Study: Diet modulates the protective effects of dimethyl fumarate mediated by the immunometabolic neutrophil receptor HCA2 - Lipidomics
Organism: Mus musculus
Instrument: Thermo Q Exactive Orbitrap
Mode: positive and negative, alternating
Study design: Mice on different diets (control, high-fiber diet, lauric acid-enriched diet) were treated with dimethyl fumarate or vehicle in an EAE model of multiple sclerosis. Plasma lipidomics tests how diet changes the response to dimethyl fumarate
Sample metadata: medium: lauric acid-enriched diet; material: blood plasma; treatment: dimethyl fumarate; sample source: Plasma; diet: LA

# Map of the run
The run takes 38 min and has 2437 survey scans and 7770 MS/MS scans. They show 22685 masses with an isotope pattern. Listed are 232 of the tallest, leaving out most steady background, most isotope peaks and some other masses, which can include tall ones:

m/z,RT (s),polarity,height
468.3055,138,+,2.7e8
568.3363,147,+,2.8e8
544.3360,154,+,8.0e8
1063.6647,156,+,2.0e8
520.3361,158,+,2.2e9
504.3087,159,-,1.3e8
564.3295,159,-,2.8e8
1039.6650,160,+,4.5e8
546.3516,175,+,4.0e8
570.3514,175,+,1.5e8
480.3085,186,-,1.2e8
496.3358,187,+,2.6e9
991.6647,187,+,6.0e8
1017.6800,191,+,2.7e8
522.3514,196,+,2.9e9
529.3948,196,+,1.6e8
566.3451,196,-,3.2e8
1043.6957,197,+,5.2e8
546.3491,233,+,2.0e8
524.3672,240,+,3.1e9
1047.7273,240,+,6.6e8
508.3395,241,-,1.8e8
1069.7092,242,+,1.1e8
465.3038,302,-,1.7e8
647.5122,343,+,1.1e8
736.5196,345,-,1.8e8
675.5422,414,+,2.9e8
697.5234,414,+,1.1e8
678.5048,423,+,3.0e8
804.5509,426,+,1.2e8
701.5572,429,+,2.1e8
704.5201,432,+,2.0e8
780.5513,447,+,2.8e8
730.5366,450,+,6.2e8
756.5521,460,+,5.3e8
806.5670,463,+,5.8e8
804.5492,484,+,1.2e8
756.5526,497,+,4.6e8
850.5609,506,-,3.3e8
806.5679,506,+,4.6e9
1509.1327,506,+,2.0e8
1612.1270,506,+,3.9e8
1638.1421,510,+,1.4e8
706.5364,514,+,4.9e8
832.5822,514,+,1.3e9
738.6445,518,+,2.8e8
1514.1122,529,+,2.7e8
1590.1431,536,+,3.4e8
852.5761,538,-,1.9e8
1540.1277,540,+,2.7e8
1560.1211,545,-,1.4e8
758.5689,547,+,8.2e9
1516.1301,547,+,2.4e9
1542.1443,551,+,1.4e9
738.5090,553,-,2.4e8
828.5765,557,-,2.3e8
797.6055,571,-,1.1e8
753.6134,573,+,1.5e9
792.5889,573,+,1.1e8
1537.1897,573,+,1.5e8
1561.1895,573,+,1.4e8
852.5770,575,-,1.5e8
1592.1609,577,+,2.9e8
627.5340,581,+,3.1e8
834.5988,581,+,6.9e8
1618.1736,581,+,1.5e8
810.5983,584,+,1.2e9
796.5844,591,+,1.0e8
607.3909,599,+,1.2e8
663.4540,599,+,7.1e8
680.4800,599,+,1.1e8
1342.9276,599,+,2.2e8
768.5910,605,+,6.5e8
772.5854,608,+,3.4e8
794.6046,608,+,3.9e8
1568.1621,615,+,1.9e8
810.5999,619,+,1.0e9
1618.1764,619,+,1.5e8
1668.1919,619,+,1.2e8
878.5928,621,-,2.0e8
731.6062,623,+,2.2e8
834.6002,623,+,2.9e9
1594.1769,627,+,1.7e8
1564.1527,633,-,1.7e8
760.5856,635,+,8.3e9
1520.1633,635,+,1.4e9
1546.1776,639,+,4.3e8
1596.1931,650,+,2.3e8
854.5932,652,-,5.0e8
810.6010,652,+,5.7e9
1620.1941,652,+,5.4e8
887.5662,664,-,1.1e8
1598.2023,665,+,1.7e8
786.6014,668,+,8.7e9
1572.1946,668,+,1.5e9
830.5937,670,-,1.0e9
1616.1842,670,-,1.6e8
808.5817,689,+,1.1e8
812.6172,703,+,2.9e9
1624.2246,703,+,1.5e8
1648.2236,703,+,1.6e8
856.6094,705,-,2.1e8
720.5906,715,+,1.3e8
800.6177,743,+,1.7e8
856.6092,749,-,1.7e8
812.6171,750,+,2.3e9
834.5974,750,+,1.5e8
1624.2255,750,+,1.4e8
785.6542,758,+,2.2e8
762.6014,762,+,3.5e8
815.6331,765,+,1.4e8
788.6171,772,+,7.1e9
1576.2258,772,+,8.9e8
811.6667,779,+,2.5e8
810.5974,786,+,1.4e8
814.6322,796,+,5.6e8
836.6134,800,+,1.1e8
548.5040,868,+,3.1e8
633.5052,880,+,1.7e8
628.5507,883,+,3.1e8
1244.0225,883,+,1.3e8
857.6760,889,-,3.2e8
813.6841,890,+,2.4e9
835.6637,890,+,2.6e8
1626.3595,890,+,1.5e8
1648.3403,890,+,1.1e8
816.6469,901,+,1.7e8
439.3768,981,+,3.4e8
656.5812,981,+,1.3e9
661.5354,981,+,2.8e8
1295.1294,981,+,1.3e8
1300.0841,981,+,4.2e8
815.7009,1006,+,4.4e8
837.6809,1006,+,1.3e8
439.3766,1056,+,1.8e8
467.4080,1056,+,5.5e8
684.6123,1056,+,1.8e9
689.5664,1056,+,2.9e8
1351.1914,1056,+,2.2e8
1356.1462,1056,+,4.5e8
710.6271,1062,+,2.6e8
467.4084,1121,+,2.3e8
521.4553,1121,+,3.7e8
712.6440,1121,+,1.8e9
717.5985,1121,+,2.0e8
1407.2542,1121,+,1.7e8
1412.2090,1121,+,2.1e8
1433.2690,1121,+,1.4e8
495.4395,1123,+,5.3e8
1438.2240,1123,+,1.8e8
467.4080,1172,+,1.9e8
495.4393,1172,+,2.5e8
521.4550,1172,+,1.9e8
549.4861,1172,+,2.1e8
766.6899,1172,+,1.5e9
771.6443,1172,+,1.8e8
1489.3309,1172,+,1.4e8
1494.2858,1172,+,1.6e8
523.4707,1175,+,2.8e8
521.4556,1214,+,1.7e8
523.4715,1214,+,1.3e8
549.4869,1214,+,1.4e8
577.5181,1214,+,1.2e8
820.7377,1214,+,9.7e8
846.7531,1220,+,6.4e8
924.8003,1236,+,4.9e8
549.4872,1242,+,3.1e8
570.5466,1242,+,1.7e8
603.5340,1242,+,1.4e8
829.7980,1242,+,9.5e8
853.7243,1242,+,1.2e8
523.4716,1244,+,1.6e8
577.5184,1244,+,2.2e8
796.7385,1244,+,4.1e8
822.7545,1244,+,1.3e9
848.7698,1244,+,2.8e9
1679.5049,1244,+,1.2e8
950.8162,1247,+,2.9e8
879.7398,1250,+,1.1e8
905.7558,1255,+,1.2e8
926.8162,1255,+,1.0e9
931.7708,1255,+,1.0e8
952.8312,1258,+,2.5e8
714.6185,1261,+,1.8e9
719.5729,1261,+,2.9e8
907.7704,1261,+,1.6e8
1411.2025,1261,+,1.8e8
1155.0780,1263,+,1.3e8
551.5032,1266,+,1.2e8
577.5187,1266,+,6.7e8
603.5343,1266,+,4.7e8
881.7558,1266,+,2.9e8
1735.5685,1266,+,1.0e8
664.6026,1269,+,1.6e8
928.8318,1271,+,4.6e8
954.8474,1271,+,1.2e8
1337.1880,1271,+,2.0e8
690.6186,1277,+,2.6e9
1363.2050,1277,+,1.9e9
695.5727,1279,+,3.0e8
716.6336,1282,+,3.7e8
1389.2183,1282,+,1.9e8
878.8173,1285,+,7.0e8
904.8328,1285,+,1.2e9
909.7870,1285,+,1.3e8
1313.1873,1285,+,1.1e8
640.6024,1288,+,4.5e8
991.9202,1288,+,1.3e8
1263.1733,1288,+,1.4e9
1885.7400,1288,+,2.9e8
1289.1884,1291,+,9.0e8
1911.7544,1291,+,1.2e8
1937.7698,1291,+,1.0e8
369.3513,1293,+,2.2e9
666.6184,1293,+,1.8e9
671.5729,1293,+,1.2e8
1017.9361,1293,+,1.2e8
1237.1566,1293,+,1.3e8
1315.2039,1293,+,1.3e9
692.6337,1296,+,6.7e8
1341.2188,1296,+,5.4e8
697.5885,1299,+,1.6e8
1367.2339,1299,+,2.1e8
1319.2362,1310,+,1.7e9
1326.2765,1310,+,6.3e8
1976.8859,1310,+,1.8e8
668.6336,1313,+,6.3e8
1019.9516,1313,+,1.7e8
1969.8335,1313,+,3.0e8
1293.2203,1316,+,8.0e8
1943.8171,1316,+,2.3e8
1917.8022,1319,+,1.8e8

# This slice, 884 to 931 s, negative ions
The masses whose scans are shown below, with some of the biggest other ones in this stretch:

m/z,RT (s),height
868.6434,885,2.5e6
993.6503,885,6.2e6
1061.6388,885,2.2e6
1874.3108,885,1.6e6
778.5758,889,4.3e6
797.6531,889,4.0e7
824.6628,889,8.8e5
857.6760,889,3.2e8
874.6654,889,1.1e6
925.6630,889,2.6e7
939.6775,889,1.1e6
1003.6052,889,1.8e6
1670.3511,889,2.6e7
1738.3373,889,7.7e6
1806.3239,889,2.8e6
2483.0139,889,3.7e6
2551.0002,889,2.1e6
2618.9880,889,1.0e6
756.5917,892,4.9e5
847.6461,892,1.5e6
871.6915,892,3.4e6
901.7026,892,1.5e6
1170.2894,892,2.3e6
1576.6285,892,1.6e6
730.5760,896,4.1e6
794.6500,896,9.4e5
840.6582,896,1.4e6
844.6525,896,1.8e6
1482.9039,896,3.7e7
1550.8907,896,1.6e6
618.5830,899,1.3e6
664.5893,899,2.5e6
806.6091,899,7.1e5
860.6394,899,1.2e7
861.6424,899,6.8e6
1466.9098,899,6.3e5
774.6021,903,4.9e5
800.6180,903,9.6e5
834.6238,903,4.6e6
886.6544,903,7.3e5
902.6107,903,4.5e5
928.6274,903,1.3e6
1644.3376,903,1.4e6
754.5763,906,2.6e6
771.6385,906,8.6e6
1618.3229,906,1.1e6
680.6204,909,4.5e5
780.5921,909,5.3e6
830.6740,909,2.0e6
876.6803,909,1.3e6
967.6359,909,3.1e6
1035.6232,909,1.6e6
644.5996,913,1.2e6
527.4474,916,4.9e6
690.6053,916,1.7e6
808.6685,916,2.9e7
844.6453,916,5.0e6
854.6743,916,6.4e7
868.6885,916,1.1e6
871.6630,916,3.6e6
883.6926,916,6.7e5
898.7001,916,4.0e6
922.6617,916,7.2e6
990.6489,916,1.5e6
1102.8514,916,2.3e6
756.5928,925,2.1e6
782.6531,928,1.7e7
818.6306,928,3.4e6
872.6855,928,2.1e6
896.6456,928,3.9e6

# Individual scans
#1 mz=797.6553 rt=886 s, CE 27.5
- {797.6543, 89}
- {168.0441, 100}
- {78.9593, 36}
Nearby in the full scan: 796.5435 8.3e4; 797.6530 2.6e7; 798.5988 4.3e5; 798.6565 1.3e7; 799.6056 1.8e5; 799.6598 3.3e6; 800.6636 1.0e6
Likely formula C46H91N2O6P ([M-H]-, ion C46H90N2O6P-). (p = 0.88).
Fragment ions:
  78.9593 = O3P-
  168.0441 = C4H11NO4P-
  797.6543 = C46H90N2O6P- (precursor)

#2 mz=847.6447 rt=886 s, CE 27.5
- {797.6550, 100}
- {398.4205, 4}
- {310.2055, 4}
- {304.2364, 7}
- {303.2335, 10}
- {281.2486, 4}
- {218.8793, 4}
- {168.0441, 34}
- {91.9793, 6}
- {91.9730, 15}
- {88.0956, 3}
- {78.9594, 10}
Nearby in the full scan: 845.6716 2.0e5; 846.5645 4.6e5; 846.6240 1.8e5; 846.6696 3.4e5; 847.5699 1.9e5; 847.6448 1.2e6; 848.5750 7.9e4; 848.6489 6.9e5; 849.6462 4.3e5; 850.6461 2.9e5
Probably SM 42:2;O2, C47H93N2O6P, as [M+Cl]-. (p = 0.74).
Fragment ions:
  303.2335 = C20H31O2-

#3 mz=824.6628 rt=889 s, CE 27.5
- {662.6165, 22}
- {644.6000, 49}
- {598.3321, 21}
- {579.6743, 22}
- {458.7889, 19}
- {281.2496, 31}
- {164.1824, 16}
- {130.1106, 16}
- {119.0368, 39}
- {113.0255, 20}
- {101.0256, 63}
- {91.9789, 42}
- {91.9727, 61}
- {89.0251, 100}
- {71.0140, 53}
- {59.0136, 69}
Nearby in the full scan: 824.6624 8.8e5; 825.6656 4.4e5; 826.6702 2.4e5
Probably HexCer 42:2;O3, C48H91NO9, as [M-H]-. (p = 0.87).
Fragment ions:
  59.0136 = C2H3O2-
  71.0140 = C3H3O2-
  89.0251 = C3H5O3-
  101.0256 = C4H5O3-
  113.0255 = C5H5O3-
  119.0368 = C4H7O4-
  281.2496 = C18H33O2-
  644.6000 = C42H78NO3-
  662.6165 = C42H80NO4-

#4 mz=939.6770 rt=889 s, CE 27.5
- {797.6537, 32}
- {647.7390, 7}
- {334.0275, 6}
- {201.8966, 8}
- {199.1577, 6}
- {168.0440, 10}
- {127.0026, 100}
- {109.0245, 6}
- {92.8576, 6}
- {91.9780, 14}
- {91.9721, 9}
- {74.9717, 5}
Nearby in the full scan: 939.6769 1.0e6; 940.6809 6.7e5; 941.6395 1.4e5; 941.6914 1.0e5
Best ion formula, uncertain: C50H97N2NaO10P-. Another ion of the same compound would help confirm this. (p = 0.65)

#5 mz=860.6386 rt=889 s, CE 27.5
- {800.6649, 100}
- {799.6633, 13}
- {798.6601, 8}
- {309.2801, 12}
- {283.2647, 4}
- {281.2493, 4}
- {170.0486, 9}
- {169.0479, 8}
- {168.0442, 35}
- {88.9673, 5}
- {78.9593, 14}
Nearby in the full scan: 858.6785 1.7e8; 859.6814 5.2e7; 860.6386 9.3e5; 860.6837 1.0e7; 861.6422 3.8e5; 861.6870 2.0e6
Best ion formula, uncertain: C47H91NO10P-. The spectrum may be mixed.

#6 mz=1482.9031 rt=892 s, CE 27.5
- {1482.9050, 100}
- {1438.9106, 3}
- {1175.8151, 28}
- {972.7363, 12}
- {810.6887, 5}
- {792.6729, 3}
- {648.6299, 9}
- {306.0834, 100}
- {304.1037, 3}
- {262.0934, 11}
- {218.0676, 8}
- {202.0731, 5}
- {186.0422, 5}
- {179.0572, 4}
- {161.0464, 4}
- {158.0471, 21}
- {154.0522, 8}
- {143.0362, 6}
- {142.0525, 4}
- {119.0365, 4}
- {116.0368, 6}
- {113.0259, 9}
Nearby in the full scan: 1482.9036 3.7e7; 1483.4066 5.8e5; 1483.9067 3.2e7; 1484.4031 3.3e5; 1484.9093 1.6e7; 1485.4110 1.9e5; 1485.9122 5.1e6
Best ion formula, uncertain: C73H132N3O27-. (p = 0.86).
Fragment ions:
  113.0259 = C5H5O3-
  116.0368 = C4H6NO3-
  142.0525 = C6H8NO3-
  143.0362 = C6H7O4-
  154.0522 = C7H8NO3-
  158.0471 = C6H8NO4-
  161.0464 = C6H9O5-
  186.0422 = C7H8NO5-
  202.0731 = C8H12NO5-
  218.0676 = C8H12NO6-
  262.0934 = C10H16NO7-
  306.0834 = C11H16NO9-
  1482.9050 = C73H132N3O27- (precursor)

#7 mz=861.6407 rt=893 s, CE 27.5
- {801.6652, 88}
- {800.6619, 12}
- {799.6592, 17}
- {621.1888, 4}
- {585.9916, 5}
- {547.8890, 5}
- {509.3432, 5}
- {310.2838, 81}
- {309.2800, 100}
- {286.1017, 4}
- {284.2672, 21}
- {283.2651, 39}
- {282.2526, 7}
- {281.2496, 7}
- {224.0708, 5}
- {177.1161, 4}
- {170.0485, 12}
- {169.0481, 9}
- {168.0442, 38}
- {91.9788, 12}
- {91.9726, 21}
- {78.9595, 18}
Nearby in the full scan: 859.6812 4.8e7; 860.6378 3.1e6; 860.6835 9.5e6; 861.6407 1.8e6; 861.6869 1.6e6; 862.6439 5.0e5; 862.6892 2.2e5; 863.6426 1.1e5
Composition C47H91NO10P-; not identified further. What was isolated is the M+1 isotope of that ion.

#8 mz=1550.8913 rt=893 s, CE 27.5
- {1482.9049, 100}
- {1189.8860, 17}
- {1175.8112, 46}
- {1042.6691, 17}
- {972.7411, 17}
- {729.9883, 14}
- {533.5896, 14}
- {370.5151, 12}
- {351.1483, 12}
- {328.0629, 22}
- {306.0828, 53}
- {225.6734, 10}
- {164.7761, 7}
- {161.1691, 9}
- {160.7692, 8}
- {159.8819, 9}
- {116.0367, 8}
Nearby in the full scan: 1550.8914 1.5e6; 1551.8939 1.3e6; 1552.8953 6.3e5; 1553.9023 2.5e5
Tentatively CCCCCCCCCCCCCC=CC(O)C(COC1OC(CO)C(OC2OC(CO)C(OC3OC(CO)C(O)C(O)C3NC(C)=O)C(OC3(C(=O)O)CC(O)C(NC(=O)CO)C(C(O)C(O)CO)O3)C2O)C(O)C1O)NC(=O)CCCCCCCCCCCCCCCCCCCCCCC or a related isomer (C73H133N3O27, [M-H+HCOONa]-). Another ion of the same compound would help confirm this. (p = 0.51).
Fragment ions:
  116.0367 = C4H6NO3-

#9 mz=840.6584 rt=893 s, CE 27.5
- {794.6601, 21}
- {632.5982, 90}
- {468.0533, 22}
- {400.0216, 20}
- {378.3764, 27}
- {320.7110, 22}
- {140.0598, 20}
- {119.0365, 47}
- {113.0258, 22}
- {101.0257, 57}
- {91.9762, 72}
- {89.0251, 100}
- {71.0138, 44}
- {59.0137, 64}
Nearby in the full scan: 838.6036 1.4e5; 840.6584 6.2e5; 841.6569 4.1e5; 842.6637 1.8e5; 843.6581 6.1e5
Best ion formula, uncertain: C48H90NO10-. (p = 0.65).
Fragment ions:
  59.0137 = C2H3O2-
  71.0138 = C3H3O2-
  89.0251 = C3H5O3-
  101.0257 = C4H5O3-
  113.0258 = C5H5O3-
  119.0365 = C4H7O4-
  378.3764 = C25H48NO-
  632.5982 = C41H78NO3-
  794.6601 = C47H88NO8-

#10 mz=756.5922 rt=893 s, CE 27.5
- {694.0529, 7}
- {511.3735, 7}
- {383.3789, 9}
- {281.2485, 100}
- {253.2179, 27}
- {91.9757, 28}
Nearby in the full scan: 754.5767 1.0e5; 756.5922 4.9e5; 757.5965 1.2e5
Likely formula C43H84NO7P ([M-H]-, ion C43H83NO7P-). (p = 0.98).
Fragment ions:
  253.2179 = C16H29O2-
  281.2485 = C18H33O2-
  511.3735 = C26H56O7P-

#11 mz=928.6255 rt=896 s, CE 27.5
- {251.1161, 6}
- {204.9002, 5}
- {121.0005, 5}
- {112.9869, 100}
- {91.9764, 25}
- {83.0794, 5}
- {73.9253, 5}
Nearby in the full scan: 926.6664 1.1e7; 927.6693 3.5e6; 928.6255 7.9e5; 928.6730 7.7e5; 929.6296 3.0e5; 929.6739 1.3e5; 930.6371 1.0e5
Best ion formula, uncertain: C48H92NNaO12P-. Another ion of the same compound would help confirm this. (p = 0.89).
Fragment ions:
  251.1161 = C10H19O7-

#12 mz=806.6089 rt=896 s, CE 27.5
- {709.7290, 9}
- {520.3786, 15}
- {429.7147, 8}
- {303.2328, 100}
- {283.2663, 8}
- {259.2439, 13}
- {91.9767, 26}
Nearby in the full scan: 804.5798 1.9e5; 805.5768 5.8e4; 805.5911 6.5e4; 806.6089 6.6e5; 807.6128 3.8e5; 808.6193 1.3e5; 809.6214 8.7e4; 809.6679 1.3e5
Likely formula C47H86NO7P ([M-H]-, ion C47H85NO7P-). (p = 0.82).
Fragment ions:
  259.2439 = C19H31-
  283.2663 = C18H35O2-
  303.2328 = C20H31O2-
  520.3786 = C27H55NO6P-

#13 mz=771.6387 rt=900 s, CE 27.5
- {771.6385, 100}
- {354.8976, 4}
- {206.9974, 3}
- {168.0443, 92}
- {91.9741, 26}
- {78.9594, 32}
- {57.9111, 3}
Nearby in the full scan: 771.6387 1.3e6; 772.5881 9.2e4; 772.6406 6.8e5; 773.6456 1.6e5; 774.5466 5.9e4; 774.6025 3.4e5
Likely formula C44H89N2O6P ([M-H]-, ion C44H88N2O6P-). (p = 0.83).
Fragment ions:
  78.9594 = O3P-
  168.0443 = C4H11NO4P-
  771.6385 = C44H88N2O6P- (precursor)

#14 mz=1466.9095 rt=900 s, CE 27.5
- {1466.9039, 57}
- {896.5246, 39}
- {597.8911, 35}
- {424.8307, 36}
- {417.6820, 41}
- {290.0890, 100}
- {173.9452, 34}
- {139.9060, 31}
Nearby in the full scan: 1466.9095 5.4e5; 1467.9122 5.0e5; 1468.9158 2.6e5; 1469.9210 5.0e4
Best ion formula, uncertain: C73H132N3O26-. Some main peaks are unassigned, so the spectrum may be mixed.

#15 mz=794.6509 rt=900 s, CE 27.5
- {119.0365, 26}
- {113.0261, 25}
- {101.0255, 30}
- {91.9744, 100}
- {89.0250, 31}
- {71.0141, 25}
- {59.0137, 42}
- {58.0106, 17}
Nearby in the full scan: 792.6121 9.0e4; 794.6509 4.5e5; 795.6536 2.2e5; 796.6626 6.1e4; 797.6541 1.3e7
[M-H]- of HexCer 41:2;O2, C47H89NO8. (p = 0.95).
Fragment ions:
  59.0137 = C2H3O2-
  71.0141 = C3H3O2-
  89.0250 = C3H5O3-
  101.0255 = C4H5O3-
  113.0261 = C5H5O3-
  119.0365 = C4H7O4-

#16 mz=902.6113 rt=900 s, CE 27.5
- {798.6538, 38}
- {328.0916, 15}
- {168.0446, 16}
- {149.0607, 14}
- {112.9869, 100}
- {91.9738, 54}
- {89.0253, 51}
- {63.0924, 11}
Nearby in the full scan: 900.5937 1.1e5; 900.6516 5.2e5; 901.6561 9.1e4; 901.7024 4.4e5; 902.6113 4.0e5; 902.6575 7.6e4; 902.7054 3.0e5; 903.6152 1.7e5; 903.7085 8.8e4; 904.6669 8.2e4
Best ion formula, uncertain: C46H90NNaO12P-. Another ion of the same compound would help confirm this. (p = 0.58).
Fragment ions:
  89.0253 = C3H5O3-
  149.0607 = C9H9O2-

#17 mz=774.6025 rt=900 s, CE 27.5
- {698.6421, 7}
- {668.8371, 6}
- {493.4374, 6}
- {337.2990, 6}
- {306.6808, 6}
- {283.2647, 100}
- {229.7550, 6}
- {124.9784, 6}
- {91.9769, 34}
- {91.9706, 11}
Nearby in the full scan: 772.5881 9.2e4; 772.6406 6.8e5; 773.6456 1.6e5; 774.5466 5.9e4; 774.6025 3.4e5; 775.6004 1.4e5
Best ion formula, uncertain: C43H85NO8P-. (p = 0.77).
Fragment ions:
  283.2647 = C18H35O2-
  493.4374 = C28H62O4P-
Ranked candidates for C43H86NO8P [M-H]-:
  1,2-Distearoyl-glycero-3-phospho-N,N-dimethylethanolamine, CCCCCCCCCCCCCCCCCC(=O)OCC(COP(=O)(O)OCCN(C)C)OC(=O)CCCCCCCCCCCCCCCCC, p=0.39
  other, p=0.61

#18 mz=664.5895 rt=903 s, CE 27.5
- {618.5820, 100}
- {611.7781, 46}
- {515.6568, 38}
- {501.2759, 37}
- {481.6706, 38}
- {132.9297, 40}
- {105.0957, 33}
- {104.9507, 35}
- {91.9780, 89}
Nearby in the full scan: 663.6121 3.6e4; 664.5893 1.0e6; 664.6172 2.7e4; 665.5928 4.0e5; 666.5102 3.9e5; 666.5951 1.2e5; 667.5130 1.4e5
Best ion formula, uncertain: C41H78NO5-. Some main peaks are unassigned, so the spectrum may be mixed.

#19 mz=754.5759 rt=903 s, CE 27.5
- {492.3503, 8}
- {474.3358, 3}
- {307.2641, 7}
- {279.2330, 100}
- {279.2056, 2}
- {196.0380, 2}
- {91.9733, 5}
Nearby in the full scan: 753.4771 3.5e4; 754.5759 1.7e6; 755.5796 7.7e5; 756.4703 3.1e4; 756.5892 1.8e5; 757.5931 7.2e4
Probably PE O-38:3, C43H82NO7P, as [M-H]-. (p = 0.90).
Fragment ions:
  279.2330 = C18H31O2-
  307.2641 = C20H35O2-
  492.3503 = C25H51NO6P-

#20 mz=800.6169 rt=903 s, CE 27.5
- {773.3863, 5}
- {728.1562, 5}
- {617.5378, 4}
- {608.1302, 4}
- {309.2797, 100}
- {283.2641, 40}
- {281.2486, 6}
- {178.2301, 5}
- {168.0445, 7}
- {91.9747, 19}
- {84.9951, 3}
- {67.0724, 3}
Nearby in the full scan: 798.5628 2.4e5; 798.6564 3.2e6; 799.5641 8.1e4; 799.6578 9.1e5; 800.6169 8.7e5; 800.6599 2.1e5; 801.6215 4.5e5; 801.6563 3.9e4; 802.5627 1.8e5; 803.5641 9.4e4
Likely formula C45H88NO8P ([M-H]-, ion C45H87NO8P-). (p = 0.97). Likely class: Glycerophospholipids.
Fragment ions:
  281.2486 = C18H33O2-
  283.2641 = C18H35O2-
  309.2797 = C20H37O2-

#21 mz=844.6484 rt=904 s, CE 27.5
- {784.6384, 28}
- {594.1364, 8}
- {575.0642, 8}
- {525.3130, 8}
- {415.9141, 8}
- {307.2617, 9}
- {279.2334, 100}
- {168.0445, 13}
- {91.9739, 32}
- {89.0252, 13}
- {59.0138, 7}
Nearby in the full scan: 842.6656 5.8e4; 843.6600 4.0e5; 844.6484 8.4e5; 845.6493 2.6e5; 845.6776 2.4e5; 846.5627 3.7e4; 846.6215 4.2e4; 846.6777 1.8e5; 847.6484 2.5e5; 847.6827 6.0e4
Tentatively the lipid PC O-38:2 (C46H90NO7P, [M+HCOO]-). (p = 0.67).
Fragment ions:
  59.0138 = C2H3O2-
  89.0252 = C3H5O3-
  279.2334 = C18H31O2-

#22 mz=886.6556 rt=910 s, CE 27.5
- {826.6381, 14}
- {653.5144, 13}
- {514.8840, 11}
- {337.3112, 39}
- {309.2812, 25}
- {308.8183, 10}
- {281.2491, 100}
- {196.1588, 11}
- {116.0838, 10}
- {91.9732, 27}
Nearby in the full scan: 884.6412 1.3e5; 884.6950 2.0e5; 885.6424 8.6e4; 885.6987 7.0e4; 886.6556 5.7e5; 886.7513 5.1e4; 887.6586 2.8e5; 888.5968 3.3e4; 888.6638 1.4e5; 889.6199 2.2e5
phosphatidylcholine; PC 40:2; C48H92NO8P; [M+HCOO]-. Only the total of carbons and double bonds is known.
Fragment ions:
  281.2491 = C18H33O2-
  309.2812 = C20H37O2-
  337.3112 = C22H41O2-
  653.5144 = C35H74O8P-
  826.6381 = C47H89NO8P-

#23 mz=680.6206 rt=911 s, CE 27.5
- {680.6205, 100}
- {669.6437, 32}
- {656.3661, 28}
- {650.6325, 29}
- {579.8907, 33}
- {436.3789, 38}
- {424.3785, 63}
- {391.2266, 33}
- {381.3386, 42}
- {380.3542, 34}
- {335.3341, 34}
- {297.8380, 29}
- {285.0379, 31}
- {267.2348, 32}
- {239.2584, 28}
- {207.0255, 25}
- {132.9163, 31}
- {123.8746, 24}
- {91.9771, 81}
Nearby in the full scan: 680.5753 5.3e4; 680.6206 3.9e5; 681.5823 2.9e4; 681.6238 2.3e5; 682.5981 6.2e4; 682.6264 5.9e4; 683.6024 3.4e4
Best ion formula, uncertain: C42H82NO5-. Some main peaks are unassigned, so the spectrum may be mixed.

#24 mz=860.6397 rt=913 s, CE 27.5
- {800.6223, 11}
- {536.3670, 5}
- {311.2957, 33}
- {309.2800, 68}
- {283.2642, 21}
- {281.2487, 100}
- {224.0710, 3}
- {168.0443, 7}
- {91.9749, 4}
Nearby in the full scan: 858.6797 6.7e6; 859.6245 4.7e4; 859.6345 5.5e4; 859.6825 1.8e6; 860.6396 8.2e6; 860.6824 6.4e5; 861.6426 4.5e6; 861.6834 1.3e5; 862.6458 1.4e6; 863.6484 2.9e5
[M+HCOO]- of PC 38:1, C46H90NO8P (rule-based lipid annotation).
Fragment ions:
  168.0443 = C4H11NO4P-
  281.2487 = C18H33O2-
  283.2642 = C18H35O2-
  309.2800 = C20H37O2-
  311.2957 = C20H39O2-
  800.6223 = C45H87NO8P-

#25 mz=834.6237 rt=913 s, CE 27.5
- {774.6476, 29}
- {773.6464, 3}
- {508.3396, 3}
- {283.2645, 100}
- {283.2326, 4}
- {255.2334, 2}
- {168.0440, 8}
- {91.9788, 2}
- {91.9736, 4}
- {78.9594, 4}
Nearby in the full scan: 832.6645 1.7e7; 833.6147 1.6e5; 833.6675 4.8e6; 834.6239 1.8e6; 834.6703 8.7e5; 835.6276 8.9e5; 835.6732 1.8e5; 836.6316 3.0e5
Probably PC 36:0, C44H88NO8P, as [M+HCOO]-. (p = 0.73).
Fragment ions:
  168.0440 = C4H11NO4P-
  283.2645 = C18H35O2-

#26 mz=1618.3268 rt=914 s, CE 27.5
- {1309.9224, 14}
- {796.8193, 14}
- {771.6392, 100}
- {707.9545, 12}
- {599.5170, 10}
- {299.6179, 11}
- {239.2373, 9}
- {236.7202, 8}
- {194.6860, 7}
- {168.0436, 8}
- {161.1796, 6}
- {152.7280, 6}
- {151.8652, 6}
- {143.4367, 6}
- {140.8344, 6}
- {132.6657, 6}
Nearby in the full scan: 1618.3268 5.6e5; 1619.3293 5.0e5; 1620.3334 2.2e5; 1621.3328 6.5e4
Best ion formula, uncertain: C96H181N2O16-. Another ion of the same compound would help confirm this. Some main peaks are unassigned, so the spectrum may be mixed.

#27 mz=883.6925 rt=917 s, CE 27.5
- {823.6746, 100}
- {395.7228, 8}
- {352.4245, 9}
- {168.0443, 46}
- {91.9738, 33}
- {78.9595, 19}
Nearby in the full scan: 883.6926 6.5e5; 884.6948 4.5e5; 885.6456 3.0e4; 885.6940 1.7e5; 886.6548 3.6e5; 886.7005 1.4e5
[M+HCOO]- of SM 44:3;O2, C49H95N2O6P (rule-based lipid annotation).
Fragment ions:
  78.9595 = O3P-
  168.0443 = C4H11NO4P-
  823.6746 = C48H92N2O6P-

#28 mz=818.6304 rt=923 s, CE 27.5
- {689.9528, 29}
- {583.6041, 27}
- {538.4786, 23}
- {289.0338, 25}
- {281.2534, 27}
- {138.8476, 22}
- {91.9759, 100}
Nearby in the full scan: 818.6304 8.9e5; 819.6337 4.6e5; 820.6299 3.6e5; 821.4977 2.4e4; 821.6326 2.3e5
[M+Cl]- of HexCer 40:1;O2, C46H89NO8. Another ion of the same compound would help confirm this. (p = 0.90).
Fragment ions:
  538.4786 = C34H65ClNO-
  583.6041 = C38H79O3-

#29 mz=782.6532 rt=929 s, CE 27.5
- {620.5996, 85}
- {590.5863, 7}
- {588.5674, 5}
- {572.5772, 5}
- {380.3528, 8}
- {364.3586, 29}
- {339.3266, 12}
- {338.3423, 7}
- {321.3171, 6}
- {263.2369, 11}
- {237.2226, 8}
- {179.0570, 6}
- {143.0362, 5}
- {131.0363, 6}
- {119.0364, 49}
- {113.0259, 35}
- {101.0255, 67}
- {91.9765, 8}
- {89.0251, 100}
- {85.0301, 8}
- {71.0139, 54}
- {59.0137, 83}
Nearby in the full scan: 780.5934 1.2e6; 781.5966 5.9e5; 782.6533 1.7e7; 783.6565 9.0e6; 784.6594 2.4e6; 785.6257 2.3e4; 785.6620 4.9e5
Elutes with scan 28, and together they fit one molecule, C46H89NO8, as [M+Cl]- there and [M-H]- here. [M-H]- of HexCer 40:1;O2, C46H89NO8. (p = 0.96).
Fragment ions:
  59.0137 = C2H3O2-
  71.0139 = C3H3O2-
  85.0301 = C4H5O2-
  89.0251 = C3H5O3-
  101.0255 = C4H5O3-
  113.0259 = C5H5O3-
  119.0364 = C4H7O4-
  131.0363 = C5H7O4-
  143.0362 = C6H7O4-
  179.0570 = C6H11O6-
  237.2226 = C16H29O-
  263.2369 = C18H31O-
  321.3171 = C22H41O-
  338.3423 = C22H44NO-
  339.3266 = C22H43O2-
  364.3586 = C24H46NO-
  380.3528 = C24H46NO2-
  572.5772 = C39H74NO-
  590.5863 = C39H76NO2-
  620.5996 = C40H78NO3-

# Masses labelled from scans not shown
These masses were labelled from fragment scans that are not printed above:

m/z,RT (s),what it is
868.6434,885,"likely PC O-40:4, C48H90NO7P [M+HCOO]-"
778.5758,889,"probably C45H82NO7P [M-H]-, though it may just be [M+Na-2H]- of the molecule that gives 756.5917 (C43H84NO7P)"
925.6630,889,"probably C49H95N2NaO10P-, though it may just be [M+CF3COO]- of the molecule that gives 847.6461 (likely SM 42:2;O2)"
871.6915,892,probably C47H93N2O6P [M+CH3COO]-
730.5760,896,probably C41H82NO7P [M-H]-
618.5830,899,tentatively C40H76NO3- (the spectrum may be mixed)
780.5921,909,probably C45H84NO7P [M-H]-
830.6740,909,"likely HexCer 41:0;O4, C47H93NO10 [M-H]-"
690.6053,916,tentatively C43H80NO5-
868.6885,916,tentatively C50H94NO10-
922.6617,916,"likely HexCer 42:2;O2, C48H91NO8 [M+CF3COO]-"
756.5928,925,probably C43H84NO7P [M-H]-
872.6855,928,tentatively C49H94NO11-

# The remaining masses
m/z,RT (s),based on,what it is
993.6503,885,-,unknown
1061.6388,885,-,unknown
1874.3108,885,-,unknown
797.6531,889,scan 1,probably C46H91N2O6P [M-H]-
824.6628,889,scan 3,"likely HexCer 42:2;O3, C48H91NO9 [M-H]-"
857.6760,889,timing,probably [M+HCOO]- of the molecule that gives 847.6461 (likely SM 42:2;O2)
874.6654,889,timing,probably [M+NO3]- of the molecule that gives 847.6461 (likely SM 42:2;O2)
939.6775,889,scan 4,tentatively C50H97N2NaO10P-
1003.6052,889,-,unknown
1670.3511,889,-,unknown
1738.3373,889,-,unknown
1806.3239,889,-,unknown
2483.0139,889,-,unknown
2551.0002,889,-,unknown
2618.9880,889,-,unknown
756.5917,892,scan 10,probably C43H84NO7P [M-H]-
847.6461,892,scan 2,"likely SM 42:2;O2, C47H93N2O6P [M+Cl]-"
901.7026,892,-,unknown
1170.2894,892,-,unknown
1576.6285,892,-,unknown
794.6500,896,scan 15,"HexCer 41:2;O2, C47H89NO8 [M-H]-"
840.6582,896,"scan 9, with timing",probably [M+HCOO]- of the molecule that gives 794.6500 (HexCer 41:2;O2)
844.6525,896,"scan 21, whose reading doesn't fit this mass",unknown
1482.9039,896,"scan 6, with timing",probably [M-H]- of the molecule that gives 1550.8907 (C73H133N3O27)
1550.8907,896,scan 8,"tentatively CCCCCCCCCCCCCC=CC(O)C(COC1OC(CO)C(OC2OC(CO)C(OC3OC(CO)C(O)C(O)C3NC(C)=O)C(OC3(C(=O)O)CC(O)C(NC(=O)CO)C(C(O)C(O)CO)O3)C2O)C(O)C1O)NC(=O)CCCCCCCCCCCCCCCCCCCCCCC or an isomer, C73H133N3O27 [M-H+HCOONa]-"
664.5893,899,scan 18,tentatively C41H78NO5- (the spectrum may be mixed)
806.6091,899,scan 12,probably C47H86NO7P [M-H]-
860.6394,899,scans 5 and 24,"PC 38:1, C46H90NO8P [M+HCOO]-"
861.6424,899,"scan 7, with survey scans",probably an isotope peak of 860.6394
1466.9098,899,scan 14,tentatively C73H132N3O26- (the spectrum may be mixed)
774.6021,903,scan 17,tentatively C43H85NO8P-
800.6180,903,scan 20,probably C45H88NO8P [M-H]-
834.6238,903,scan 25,"likely PC 36:0, C44H88NO8P [M+HCOO]-"
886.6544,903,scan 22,"PC 40:2, C48H92NO8P [M+HCOO]-"
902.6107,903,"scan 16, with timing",probably [M+HCOO+HCOONa]- of the molecule that gives 834.6238 (likely PC 36:0)
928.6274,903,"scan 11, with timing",probably [M+HCOO+HCOONa]- of the molecule that gives 860.6394 (PC 38:1)
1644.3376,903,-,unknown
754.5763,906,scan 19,"likely PE O-38:3, C43H82NO7P [M-H]-"
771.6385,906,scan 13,probably C44H89N2O6P [M-H]-
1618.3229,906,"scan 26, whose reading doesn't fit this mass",unknown
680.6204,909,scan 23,tentatively C42H82NO5- (the spectrum may be mixed)
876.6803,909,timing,probably [M+HCOO]- of the molecule that gives 830.6740 (likely HexCer 41:0;O4)
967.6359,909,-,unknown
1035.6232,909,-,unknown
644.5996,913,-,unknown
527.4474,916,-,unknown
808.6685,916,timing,probably [M-H]- of the molecule that gives 922.6617 (likely HexCer 42:2;O2)
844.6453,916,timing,probably [M+Cl]- of the molecule that gives 922.6617 (likely HexCer 42:2;O2)
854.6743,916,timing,probably [M+HCOO]- of the molecule that gives 922.6617 (likely HexCer 42:2;O2)
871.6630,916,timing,probably [M+NO3]- of the molecule that gives 922.6617 (likely HexCer 42:2;O2)
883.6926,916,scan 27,"SM 44:3;O2, C49H95N2O6P [M+HCOO]-"
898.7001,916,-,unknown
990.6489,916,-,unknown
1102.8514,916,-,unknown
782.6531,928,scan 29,"HexCer 40:1;O2, C46H89NO8 [M-H]-"
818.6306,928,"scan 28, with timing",probably [M+Cl]- of the molecule that gives 782.6531 (HexCer 40:1;O2)
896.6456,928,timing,probably [M+CF3COO]- of the molecule that gives 782.6531 (HexCer 40:1;O2)

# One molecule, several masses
- At 892 s, 3 masses probably come from one molecule, likely SM 42:2;O2 (C47H93N2O6P): 847.6461 [M+Cl]-, 857.6760 [M+HCOO]- and 874.6654 [M+NO3]-.
- At 896 s, 2 masses probably come from one molecule, HexCer 41:2;O2 (C47H89NO8): 794.6500 [M-H]- and 840.6582 [M+HCOO]-.
- At 896 s, 2 masses probably come from one molecule, tentatively CCCCCCCCCCCCCC=CC(O)C(COC1OC(CO)C(OC2OC(CO)C(OC3OC(CO)C(O)C(O)C3NC(C)=O)C(OC3(C(=O)O)CC(O)C(NC(=O)CO)C(C(O)C(O)CO)O3)C2O)C(O)C1O)NC(=O)CCCCCCCCCCCCCCCCCCCCCCC or an isomer (C73H133N3O27): 1550.8907 [M-H+HCOONa]- and 1482.9039 [M-H]-.
- At 899 s, 2 masses probably come from one molecule, PC 38:1 (C46H90NO8P): 860.6394 [M+HCOO]- and 928.6274 [M+HCOO+HCOONa]-.
- At 903 s, 2 masses probably come from one molecule, likely PC 36:0 (C44H88NO8P): 834.6238 [M+HCOO]- and 902.6107 [M+HCOO+HCOONa]-.
- At 909 s, 2 masses probably come from one molecule, likely HexCer 41:0;O4 (C47H93NO10): 830.6740 [M-H]- and 876.6803 [M+HCOO]-.
- At 916 s, 5 masses probably come from one molecule, likely HexCer 42:2;O2 (C48H91NO8): 922.6617 [M+CF3COO]-, 808.6685 [M-H]-, 854.6743 [M+HCOO]-, 844.6453 [M+Cl]- and 871.6630 [M+NO3]-.
- At 928 s, 3 masses probably come from one molecule, HexCer 40:1;O2 (C46H89NO8): 782.6531 [M-H]-, 818.6306 [M+Cl]- and 896.6456 [M+CF3COO]-.